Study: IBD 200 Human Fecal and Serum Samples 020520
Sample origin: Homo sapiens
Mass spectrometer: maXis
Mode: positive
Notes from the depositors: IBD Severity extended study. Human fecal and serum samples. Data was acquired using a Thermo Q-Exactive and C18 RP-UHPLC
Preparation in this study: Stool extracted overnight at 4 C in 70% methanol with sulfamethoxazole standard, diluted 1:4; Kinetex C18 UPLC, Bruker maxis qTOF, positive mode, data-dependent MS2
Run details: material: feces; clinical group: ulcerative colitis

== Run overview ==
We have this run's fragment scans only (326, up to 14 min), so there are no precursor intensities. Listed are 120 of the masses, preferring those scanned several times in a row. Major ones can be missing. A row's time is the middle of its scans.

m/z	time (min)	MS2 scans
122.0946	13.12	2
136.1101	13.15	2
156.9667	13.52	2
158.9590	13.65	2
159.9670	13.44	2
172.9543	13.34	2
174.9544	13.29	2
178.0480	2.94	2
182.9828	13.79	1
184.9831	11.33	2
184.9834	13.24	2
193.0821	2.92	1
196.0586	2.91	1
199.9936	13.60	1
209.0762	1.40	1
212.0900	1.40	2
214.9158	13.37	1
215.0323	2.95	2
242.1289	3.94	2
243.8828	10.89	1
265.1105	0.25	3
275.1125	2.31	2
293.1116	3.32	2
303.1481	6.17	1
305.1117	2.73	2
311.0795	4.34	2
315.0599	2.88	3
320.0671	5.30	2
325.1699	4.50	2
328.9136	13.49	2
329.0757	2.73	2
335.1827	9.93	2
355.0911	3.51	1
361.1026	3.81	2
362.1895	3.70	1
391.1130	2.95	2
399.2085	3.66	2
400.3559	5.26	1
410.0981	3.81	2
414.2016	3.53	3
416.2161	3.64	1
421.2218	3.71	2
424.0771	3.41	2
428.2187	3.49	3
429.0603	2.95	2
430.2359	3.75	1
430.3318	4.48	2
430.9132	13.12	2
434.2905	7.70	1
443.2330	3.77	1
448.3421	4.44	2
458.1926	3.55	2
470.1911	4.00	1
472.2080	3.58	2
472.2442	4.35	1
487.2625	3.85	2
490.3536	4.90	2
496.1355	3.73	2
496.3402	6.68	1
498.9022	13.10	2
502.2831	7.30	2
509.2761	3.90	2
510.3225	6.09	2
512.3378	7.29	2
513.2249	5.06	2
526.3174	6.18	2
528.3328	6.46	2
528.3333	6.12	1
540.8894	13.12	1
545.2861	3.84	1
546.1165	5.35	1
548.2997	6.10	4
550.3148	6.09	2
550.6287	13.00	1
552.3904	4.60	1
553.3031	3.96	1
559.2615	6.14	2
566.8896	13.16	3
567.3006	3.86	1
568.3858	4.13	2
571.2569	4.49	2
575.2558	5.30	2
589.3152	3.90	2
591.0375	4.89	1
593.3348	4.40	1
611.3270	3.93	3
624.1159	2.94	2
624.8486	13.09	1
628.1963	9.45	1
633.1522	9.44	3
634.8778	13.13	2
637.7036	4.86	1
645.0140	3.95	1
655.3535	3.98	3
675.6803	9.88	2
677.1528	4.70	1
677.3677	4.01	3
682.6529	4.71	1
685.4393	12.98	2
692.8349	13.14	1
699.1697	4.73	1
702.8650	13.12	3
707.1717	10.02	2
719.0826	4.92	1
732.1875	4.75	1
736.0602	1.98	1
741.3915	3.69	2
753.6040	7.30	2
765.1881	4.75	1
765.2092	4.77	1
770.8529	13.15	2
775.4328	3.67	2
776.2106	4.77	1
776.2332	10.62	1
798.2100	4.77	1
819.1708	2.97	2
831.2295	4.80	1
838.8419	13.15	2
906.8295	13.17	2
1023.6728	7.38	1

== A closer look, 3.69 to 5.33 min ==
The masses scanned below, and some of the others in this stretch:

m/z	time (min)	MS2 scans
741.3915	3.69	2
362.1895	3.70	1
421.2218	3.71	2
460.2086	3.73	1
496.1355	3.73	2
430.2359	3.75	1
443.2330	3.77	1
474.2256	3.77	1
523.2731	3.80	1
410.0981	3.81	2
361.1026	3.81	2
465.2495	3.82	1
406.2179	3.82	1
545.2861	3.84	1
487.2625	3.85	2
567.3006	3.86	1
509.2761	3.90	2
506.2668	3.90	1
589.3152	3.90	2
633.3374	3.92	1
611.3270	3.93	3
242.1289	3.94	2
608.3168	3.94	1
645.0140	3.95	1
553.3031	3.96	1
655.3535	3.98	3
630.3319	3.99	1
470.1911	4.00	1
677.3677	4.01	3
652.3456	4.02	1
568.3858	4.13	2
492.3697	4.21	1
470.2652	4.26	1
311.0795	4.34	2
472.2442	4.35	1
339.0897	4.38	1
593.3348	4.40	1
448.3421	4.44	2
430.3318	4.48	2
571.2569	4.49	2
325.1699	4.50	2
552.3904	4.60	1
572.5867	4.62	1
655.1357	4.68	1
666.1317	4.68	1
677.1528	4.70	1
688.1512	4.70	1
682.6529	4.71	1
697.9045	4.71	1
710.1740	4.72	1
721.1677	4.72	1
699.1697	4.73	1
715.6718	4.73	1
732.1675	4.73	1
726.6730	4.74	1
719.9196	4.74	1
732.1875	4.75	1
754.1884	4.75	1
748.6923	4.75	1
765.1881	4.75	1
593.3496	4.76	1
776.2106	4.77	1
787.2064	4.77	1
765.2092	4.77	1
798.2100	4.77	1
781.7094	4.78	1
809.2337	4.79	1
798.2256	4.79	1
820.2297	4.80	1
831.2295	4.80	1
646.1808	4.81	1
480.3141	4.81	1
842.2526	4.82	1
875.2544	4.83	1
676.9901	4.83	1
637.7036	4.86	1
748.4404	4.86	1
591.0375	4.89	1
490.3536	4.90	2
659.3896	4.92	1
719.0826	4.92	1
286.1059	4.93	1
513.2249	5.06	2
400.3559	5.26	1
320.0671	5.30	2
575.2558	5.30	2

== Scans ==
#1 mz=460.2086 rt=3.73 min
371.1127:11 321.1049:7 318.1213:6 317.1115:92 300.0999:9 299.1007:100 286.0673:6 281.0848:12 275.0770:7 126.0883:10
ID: Best ion formula, uncertain: C23H30N3O7+. Confidence 0.73.
Annotated peaks:
  m/z 299.1007 C16H15N2O4+
  m/z 300.0999 C20H14NO2+
  m/z 321.1049 C15H17N2O6+
  m/z 371.1127 C20H19O7+ loss of C3H11N3

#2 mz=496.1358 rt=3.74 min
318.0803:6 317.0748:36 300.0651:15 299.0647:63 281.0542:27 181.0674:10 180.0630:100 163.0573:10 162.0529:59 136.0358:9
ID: Ranked ion formulas (unconfirmed): C22H27NO10P+ 0.51; C29H22NO7+ 0.31; C21H26N3O9S+ 0.08. The first would be C22H26NO10P as [M+H]+. Under C22H27NO10P+: assigned ions: 281.0542 C13H14O5P+, 180.0630 C9H10NO3+, 162.0529 C9H8NO2+.

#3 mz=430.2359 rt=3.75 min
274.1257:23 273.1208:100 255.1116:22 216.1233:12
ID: Ion C23H32N3O5+, likely [M+H]+ of C23H31N3O5; structure open. Confidence 0.72.
Annotated peaks:
  m/z 216.1233 C10H18NO4+
  m/z 255.1116 C15H15N2O2+
  m/z 273.1208 C15H17N2O3+

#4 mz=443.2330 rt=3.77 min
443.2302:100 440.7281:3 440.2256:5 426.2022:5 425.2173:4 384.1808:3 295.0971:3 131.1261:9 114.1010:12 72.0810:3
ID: Losses from the precursor: NH3 to 426.2022, H2O to 425.2173. Small ions: 72.0810 C4H10N+.

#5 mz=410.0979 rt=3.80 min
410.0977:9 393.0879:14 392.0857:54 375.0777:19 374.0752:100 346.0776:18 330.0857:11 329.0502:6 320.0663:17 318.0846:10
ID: Ion C20H16N3O7+, likely [M+H]+ of C20H15N3O7; structure open. Confidence 0.96.
Annotated peaks:
  m/z 318.0846 C18H12N3O3+ loss of C2H4O4
  m/z 320.0663 C17H10N3O4+ loss of C3H6O3
  m/z 330.0857 C19H12N3O3+ loss of CH4O4
  m/z 346.0776 C19H12N3O4+ loss of CH2O2 + H2O
  m/z 374.0752 C20H12N3O5+ loss of 2 H2O
  m/z 392.0857 C20H14N3O6+ loss of H2O
  m/z 410.0977 precursor

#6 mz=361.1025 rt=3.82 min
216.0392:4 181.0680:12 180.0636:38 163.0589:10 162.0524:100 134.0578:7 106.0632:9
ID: Ion C17H17N2O7+, likely [M+H]+ of C17H16N2O7; structure open. Confidence 0.91.
Annotated peaks:
  m/z 106.0632 C7H8N+
  m/z 134.0578 C8H8NO+
  m/z 162.0524 C9H8NO2+
  m/z 163.0589 C6H11O5+
  m/z 180.0636 C9H10NO3+

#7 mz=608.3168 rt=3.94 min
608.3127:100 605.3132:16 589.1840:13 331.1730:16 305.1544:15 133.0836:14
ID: Best ion formula, uncertain: C33H43N4O7+. The selected precursor is its M+1 isotope peak. Confidence 0.57.

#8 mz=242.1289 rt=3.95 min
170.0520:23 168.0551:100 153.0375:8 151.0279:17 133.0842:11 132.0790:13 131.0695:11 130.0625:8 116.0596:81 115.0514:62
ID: threo-Dihydrobupropion, CC(NC(C)(C)C)C(O)c1cccc(Cl)c1; C13H20ClNO, [M+H]+. No standard was run. Confidence 0.94. Class: Benzene and substituted derivatives.
Possible structures for C13H20ClNO [M+H]+ (probability):
  threo-Dihydrobupropion, CC(NC(C)(C)C)C(O)c1cccc(Cl)c1: 0.94
  other: 0.06
Annotated peaks:
  m/z 132.0790 C9H10N+
  m/z 168.0551 C9H11ClN+ loss of C4H10O

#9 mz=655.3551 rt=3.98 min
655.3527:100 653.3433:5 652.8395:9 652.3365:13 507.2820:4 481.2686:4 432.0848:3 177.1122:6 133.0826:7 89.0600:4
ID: Best ion formula, uncertain: C30H55O15+. A better scan would help confirm this.

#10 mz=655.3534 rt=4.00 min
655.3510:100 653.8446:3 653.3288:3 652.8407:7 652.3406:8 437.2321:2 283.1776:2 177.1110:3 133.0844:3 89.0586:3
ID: Best ion formula, uncertain: C30H55O15+. A better scan would help confirm this.

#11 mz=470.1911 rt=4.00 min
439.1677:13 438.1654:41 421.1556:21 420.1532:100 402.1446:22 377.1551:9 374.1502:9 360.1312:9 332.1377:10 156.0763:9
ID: Likely metal adduct ion. Confidence 0.52.

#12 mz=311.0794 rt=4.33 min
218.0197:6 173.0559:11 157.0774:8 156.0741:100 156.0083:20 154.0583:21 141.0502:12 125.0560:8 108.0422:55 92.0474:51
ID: Level 2: Sulfadimethoxine | C12H14N4O4S | [M+H]+ | COc1cc(NS(=O)(=O)c2ccc(N)cc2)nc(OC)n1.
Annotated peaks:
  m/z 92.0474 C6H6N+ (*c1ccc(N)cc1)
  m/z 125.0560 C2H9N2O4+
  m/z 154.0583 C6H8N3O2+ (*Nc1cc(OC)nc(OC)n1)
  m/z 156.0741 C6H10N3O2+ (*Nc1cc(OC)nc(OC)n1)
  m/z 173.0559 C6H9N2O4+

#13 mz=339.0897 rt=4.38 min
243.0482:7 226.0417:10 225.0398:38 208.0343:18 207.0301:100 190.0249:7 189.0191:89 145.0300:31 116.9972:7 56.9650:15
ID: Likely siloxane background ion. Confidence 0.95.

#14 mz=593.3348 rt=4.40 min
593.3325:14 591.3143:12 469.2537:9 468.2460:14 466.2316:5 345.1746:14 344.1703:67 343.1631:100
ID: Ion C33H45N4O6+, likely [M+H]+ of C33H44N4O6; structure open. Confidence 0.81. Class: Tetrapyrroles and derivatives. A better scan would help confirm this.
Possible structures for C33H44N4O6 [M+H]+ (probability):
  CCC1=C(C)C(=O)NC1CC1=NC(=Cc2[nH]c(CC3NC(=O)C(CC)C3C)c(C)c2CCC(=O)O)C(CCC(=O)O)=C1C (in silico): 0.10
  CCC=C(C)C(Cc1[nH]c(C=C2N=C(CC3NC(=O)C(C)=C3CC)C(C)=C2CCC(=O)O)c(CCC(=O)O)c1C)NC=O: 0.03
  other: 0.87
Annotated peaks:
  m/z 469.2537 C28H37O6+
  m/z 593.3325 precursor

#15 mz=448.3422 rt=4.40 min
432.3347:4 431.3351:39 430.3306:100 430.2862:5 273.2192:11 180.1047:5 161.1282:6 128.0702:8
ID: Composition C27H46NO4+; not identified further. Confidence 1.00.
Annotated peaks:
  m/z 128.0702 C6H10NO2+
  m/z 273.2192 C19H29O+
  m/z 430.3306 C27H44NO3+ loss of H2O

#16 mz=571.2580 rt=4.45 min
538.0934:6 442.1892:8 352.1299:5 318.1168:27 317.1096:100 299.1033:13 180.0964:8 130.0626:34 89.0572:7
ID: Ion C32H35N4O6+, likely [M+H]+ of C32H34N4O6; structure open. Confidence 0.80.
Annotated peaks:
  m/z 130.0626 C9H8N+
  m/z 180.0964 C5H14N3O4+
  m/z 317.1096 C16H17N2O5+

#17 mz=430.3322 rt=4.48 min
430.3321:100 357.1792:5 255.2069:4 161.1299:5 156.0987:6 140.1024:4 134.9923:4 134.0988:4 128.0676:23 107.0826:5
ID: Composition C27H44NO3+; not identified further. A better scan would help confirm this.

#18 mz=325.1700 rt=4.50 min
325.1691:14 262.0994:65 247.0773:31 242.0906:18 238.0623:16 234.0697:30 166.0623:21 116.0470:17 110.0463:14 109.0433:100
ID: Tentative: Citalopram (C20H21FN2O, [M+H]+), CN(C)CCCC1(c2ccc(F)cc2)OCc2cc(C#N)ccc21, or a close isomer. Belongs to Benzenoids > Benzene and substituted derivatives.
Annotated peaks:
  m/z 109.0433 C7H6F+
  m/z 116.0470 C8H6N+
  m/z 166.0623 C12H8N+
  m/z 238.0623 C15H9FNO+ loss of C5H13N
  m/z 262.0994 C18H13FN+
  m/z 325.1691 precursor

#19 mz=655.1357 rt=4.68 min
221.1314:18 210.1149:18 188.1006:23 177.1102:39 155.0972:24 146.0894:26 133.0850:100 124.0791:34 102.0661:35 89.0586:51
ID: Small ions: 89.0586 C4H9O2+. Commonly read as 89.0586 (polyethylene glycol unit), though other structures fit.

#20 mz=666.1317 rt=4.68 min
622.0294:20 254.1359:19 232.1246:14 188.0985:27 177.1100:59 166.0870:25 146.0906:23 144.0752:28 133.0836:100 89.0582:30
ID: Small ions: 89.0582 C4H9O2+. Commonly read as 89.0582 (polyethylene glycol unit), though other structures fit.

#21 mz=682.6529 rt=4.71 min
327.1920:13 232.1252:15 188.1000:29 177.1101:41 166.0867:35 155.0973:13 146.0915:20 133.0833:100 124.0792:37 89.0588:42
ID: Small ions: 89.0588 C4H9O2+. Commonly read as 89.0588 (polyethylene glycol unit), though other structures fit.

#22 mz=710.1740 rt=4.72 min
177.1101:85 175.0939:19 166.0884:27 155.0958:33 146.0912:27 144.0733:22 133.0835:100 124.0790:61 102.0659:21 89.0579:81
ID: Small ions: 89.0579 C4H9O2+. Commonly read as 89.0579 (polyethylene glycol unit), though other structures fit.

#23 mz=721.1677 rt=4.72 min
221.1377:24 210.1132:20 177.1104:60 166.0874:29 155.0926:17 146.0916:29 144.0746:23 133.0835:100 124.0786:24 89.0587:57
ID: Small ions: 89.0587 C4H9O2+. Commonly read as 89.0587 (polyethylene glycol unit), though other structures fit.

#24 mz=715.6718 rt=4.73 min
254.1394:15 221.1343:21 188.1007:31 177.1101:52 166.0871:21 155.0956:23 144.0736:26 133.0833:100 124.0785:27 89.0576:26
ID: Small ions: 89.0576 C4H9O2+. Commonly read as 89.0576 (polyethylene glycol unit), though other structures fit.

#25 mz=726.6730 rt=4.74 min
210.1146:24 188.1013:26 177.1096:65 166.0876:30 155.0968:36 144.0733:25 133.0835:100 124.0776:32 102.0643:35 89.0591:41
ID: Small ions: 89.0591 C4H9O2+. Commonly read as 89.0591 (polyethylene glycol unit), though other structures fit.

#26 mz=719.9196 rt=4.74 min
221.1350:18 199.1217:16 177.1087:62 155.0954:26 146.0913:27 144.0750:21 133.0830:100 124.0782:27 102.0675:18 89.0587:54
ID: Small ions: 89.0587 C4H9O2+. Commonly read as 89.0587 (polyethylene glycol unit), though other structures fit.

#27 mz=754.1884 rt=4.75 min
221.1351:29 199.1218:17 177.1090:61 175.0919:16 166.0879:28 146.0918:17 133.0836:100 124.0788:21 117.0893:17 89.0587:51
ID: Small ions: 89.0587 C4H9O2+. Commonly read as 89.0587 (polyethylene glycol unit), though other structures fit.

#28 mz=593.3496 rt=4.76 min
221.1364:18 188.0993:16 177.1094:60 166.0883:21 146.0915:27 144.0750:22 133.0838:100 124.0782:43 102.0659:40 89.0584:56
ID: Small ions: 89.0584 C4H9O2+. Commonly read as 89.0584 (polyethylene glycol unit), though other structures fit.

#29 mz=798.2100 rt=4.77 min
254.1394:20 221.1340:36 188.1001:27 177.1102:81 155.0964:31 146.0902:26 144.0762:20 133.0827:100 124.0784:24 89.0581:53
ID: Small ions: 89.0581 C4H9O2+. Commonly read as 89.0581 (polyethylene glycol unit), though other structures fit.

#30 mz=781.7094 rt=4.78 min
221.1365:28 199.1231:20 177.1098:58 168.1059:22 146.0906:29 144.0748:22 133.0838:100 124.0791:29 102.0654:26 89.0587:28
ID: Small ions: 89.0587 C4H9O2+. Commonly read as 89.0587 (polyethylene glycol unit), though other structures fit.

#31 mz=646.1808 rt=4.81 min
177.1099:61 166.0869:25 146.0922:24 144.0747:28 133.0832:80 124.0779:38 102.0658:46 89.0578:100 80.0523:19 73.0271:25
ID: Small ions: 89.0578 C4H9O2+, 73.0271 C3H5O2+. Commonly read as 89.0578 (polyethylene glycol unit), though other structures fit.

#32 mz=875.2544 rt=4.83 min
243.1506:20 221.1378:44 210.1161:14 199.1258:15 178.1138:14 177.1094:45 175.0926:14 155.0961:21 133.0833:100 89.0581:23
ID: Small ions: 89.0581 C4H9O2+. Commonly read as 89.0581 (polyethylene glycol unit), though other structures fit.

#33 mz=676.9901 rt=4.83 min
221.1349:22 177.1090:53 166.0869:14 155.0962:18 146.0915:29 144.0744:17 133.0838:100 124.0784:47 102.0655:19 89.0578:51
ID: Small ions: 89.0578 C4H9O2+. Commonly read as 89.0578 (polyethylene glycol unit), though other structures fit.

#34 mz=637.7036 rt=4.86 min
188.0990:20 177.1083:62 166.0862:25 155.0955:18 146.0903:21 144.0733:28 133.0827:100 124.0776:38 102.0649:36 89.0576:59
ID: Small ions: 89.0576 C4H9O2+. Commonly read as 89.0576 (polyethylene glycol unit), though other structures fit.

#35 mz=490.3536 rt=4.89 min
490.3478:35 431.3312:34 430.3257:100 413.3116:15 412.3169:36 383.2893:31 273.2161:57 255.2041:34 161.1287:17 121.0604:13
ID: Ion C29H48NO5+, likely [M+H]+ of C29H47NO5; structure open. Confidence 0.83. Class: Steroids and steroid derivatives. A better scan would help confirm this.
Possible structures for C29H47NO5 [M+H]+ (probability):
  CC(=O)OC1CC(CO)CNC12OC1CC3C4CCC5CC(O)CCC5(C)C4CCC3(C)C1C2C (in silico): 0.12
  other: 0.88
Annotated peaks:
  m/z 273.2161 C19H29O+
  m/z 383.2893 C26H39O2+
  m/z 412.3169 C27H42NO2+ loss of C2H6O3
  m/z 430.3257 C27H44NO3+ loss of C2H4O2
  m/z 490.3478 precursor

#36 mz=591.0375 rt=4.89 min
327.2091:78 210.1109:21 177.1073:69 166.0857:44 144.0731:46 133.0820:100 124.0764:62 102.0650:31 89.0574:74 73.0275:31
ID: Small ions: 124.0764 C7H10NO+, 89.0574 C4H9O2+, 73.0275 C3H5O2+. Commonly read as 89.0574 (polyethylene glycol unit), though other structures fit.

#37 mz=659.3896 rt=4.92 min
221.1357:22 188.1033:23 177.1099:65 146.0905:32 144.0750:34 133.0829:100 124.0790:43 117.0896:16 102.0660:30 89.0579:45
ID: Small ions: 89.0579 C4H9O2+. Commonly read as 89.0579 (polyethylene glycol unit), though other structures fit.

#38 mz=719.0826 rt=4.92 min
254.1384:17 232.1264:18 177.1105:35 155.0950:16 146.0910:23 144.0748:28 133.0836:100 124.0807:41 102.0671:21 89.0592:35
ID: Small ions: 89.0592 C4H9O2+. Commonly read as 89.0592 (polyethylene glycol unit), though other structures fit.

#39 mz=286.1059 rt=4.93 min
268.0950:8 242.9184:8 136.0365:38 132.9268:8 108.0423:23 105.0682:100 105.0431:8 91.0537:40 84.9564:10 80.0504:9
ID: Tentatively 2-hydroxy-5-(3-phenylpropanoylamino)benzoic acid, O=C(CCc1ccccc1)Nc1ccc(O)c(C(=O)O)c1 or a related isomer (C16H15NO4, [M+H]+). Confidence 0.50. Class: Benzene and substituted derivatives.
Possible structures for C16H15NO4 [M+H]+ (probability):
  2-hydroxy-5-(3-phenylpropanoylamino)benzoic acid, O=C(CCc1ccccc1)Nc1ccc(O)c(C(=O)O)c1: 0.42
  other: 0.58
Annotated peaks:
  m/z 80.0504 C5H6N+
  m/z 91.0537 C7H7+
  m/z 105.0682 C8H9+
  m/z 108.0423 C6H6NO+
  m/z 136.0365 C7H6NO2+
  m/z 268.0950 C16H14NO3+ loss of H2O

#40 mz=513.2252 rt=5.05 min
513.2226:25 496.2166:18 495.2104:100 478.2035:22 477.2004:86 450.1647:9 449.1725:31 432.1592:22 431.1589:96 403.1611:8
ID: Losses from the precursor: H2O to 495.2104, 2 H2O to 477.2004.

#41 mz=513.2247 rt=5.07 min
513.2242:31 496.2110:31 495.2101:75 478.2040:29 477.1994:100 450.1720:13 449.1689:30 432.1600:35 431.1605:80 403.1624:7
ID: Losses from the precursor: H2O to 495.2101, 2 H2O to 477.1994. Ranked ion formulas (unconfirmed): C27H33N2O8+ 0.19.

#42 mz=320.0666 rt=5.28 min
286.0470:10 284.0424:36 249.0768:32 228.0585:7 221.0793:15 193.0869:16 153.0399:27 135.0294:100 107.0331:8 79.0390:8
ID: Ion C16H15ClNO4+, likely [M+H]+ of C16H14ClNO4; structure open. Confidence 0.91.
Annotated peaks:
  m/z 79.0390 C2H7O3+
  m/z 107.0331 C3H7O4+
  m/z 221.0793 C12H13O4+ loss of C4H2ClN
  m/z 284.0424 C16H11ClNO2+ loss of 2 H2O

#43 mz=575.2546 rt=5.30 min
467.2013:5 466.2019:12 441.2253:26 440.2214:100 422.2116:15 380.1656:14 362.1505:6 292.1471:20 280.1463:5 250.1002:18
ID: Formula C33H35FN2O6, ion [M+H]+. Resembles para-Hydroxyatorvastatin (CC(C)c1c(C(=O)Nc2ccc(O)cc2)c(-c2ccccc2)c(-c2ccc(F)cc2)n1CCC(O)CC(O)CC(=O)O) but not peak for peak; possibly an isomer. The spectrum does not separate it from ortho-Hydroxyatorvastatin (CC(C)c1c(C(=O)Nc2ccccc2O)c(-c2ccccc2)c(-c2ccc(F)cc2)n1CCC(O)CC(O)CC(=O)O).
Annotated peaks:
  m/z 250.1002 C17H13FN+
  m/z 280.1463 C19H19FN+
  m/z 292.1471 C20H19FN+

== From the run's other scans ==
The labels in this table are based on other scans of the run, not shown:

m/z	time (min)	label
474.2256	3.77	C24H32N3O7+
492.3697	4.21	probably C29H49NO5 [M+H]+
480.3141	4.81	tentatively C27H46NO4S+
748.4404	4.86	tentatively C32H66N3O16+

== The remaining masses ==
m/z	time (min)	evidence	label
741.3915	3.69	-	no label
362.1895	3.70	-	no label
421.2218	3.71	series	likely an ethoxylated polymer, one of a series 44.026 Da apart in neutral mass
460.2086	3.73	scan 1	tentatively C23H30N3O7+
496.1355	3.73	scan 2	no label
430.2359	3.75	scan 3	probably C23H31N3O5 [M+H]+
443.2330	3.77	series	likely an ethoxylated polymer, one of a series 44.026 Da apart in neutral mass
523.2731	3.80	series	likely an ethoxylated polymer, one of a series 44.026 Da apart in neutral mass
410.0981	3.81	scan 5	probably C20H15N3O7 [M+H]+
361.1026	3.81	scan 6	probably C17H16N2O7 [M+H]+
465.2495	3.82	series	likely an ethoxylated polymer, one of a series 44.026 Da apart in neutral mass
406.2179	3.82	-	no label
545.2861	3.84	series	likely an ethoxylated polymer, one of a series 44.026 Da apart in neutral mass
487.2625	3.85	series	likely an ethoxylated polymer, one of a series 44.026 Da apart in neutral mass
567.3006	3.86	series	likely an ethoxylated polymer, one of a series 44.026 Da apart in neutral mass
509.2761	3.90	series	likely an ethoxylated polymer, one of a series 44.026 Da apart in neutral mass
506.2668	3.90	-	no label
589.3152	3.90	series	likely an ethoxylated polymer, one of a series 44.026 Da apart in neutral mass
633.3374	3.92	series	likely an ethoxylated polymer, one of a series 44.026 Da apart in neutral mass
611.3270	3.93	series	likely an ethoxylated polymer, one of a series 44.026 Da apart in neutral mass
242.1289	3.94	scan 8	threo-Dihydrobupropion, C13H20ClNO [M+H]+
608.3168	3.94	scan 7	perhaps an isotope peak of C33H43N4O7+
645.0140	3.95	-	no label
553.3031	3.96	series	likely an ethoxylated polymer, one of a series 44.026 Da apart in neutral mass
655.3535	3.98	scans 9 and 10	tentatively C30H55O15+, in a PEG-type series, so probably a contaminant
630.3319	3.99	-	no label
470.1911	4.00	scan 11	probably a metal adduct ion
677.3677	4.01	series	likely an ethoxylated polymer, one of a series 44.026 Da apart in neutral mass
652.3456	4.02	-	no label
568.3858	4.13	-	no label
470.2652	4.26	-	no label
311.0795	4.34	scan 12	putatively Sulfadimethoxine, C12H14N4O4S [M+H]+, often an added standard
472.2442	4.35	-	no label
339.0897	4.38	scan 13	probably a siloxane background ion
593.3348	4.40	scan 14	probably C33H44N4O6 [M+H]+
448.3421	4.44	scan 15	C27H46NO4+
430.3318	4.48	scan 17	probably C27H44NO3+
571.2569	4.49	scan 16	probably C32H34N4O6 [M+H]+
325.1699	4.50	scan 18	tentatively Citalopram or an isomer, C20H21FN2O [M+H]+
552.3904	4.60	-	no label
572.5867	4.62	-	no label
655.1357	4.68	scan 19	no label
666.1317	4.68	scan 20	no label
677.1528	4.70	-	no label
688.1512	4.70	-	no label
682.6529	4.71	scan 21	no label
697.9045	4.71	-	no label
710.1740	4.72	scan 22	no label
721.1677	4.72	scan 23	no label
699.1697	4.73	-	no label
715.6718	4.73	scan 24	no label
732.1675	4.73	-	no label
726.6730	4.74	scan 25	no label
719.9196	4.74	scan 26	no label
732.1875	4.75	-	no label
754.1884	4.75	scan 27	no label
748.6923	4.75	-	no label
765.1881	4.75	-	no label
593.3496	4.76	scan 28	no label
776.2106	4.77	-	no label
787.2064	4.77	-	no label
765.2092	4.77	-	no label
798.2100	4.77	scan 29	no label
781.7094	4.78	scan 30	no label
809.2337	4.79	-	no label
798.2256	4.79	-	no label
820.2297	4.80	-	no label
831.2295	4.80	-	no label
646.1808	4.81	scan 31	no label
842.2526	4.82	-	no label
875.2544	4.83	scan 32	no label
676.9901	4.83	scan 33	no label
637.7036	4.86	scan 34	no label
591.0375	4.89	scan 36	no label
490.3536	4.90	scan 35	probably C29H47NO5 [M+H]+
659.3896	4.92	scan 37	no label
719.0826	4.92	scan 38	no label
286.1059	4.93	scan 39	tentatively 2-hydroxy-5-(3-phenylpropanoylamino)benzoic acid or an isomer, C16H15NO4 [M+H]+
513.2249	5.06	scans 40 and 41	no label
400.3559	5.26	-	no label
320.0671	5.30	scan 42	probably C16H14ClNO4 [M+H]+
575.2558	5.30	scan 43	tentatively para-Hydroxyatorvastatin or an isomer, C33H35FN2O6 [M+H]+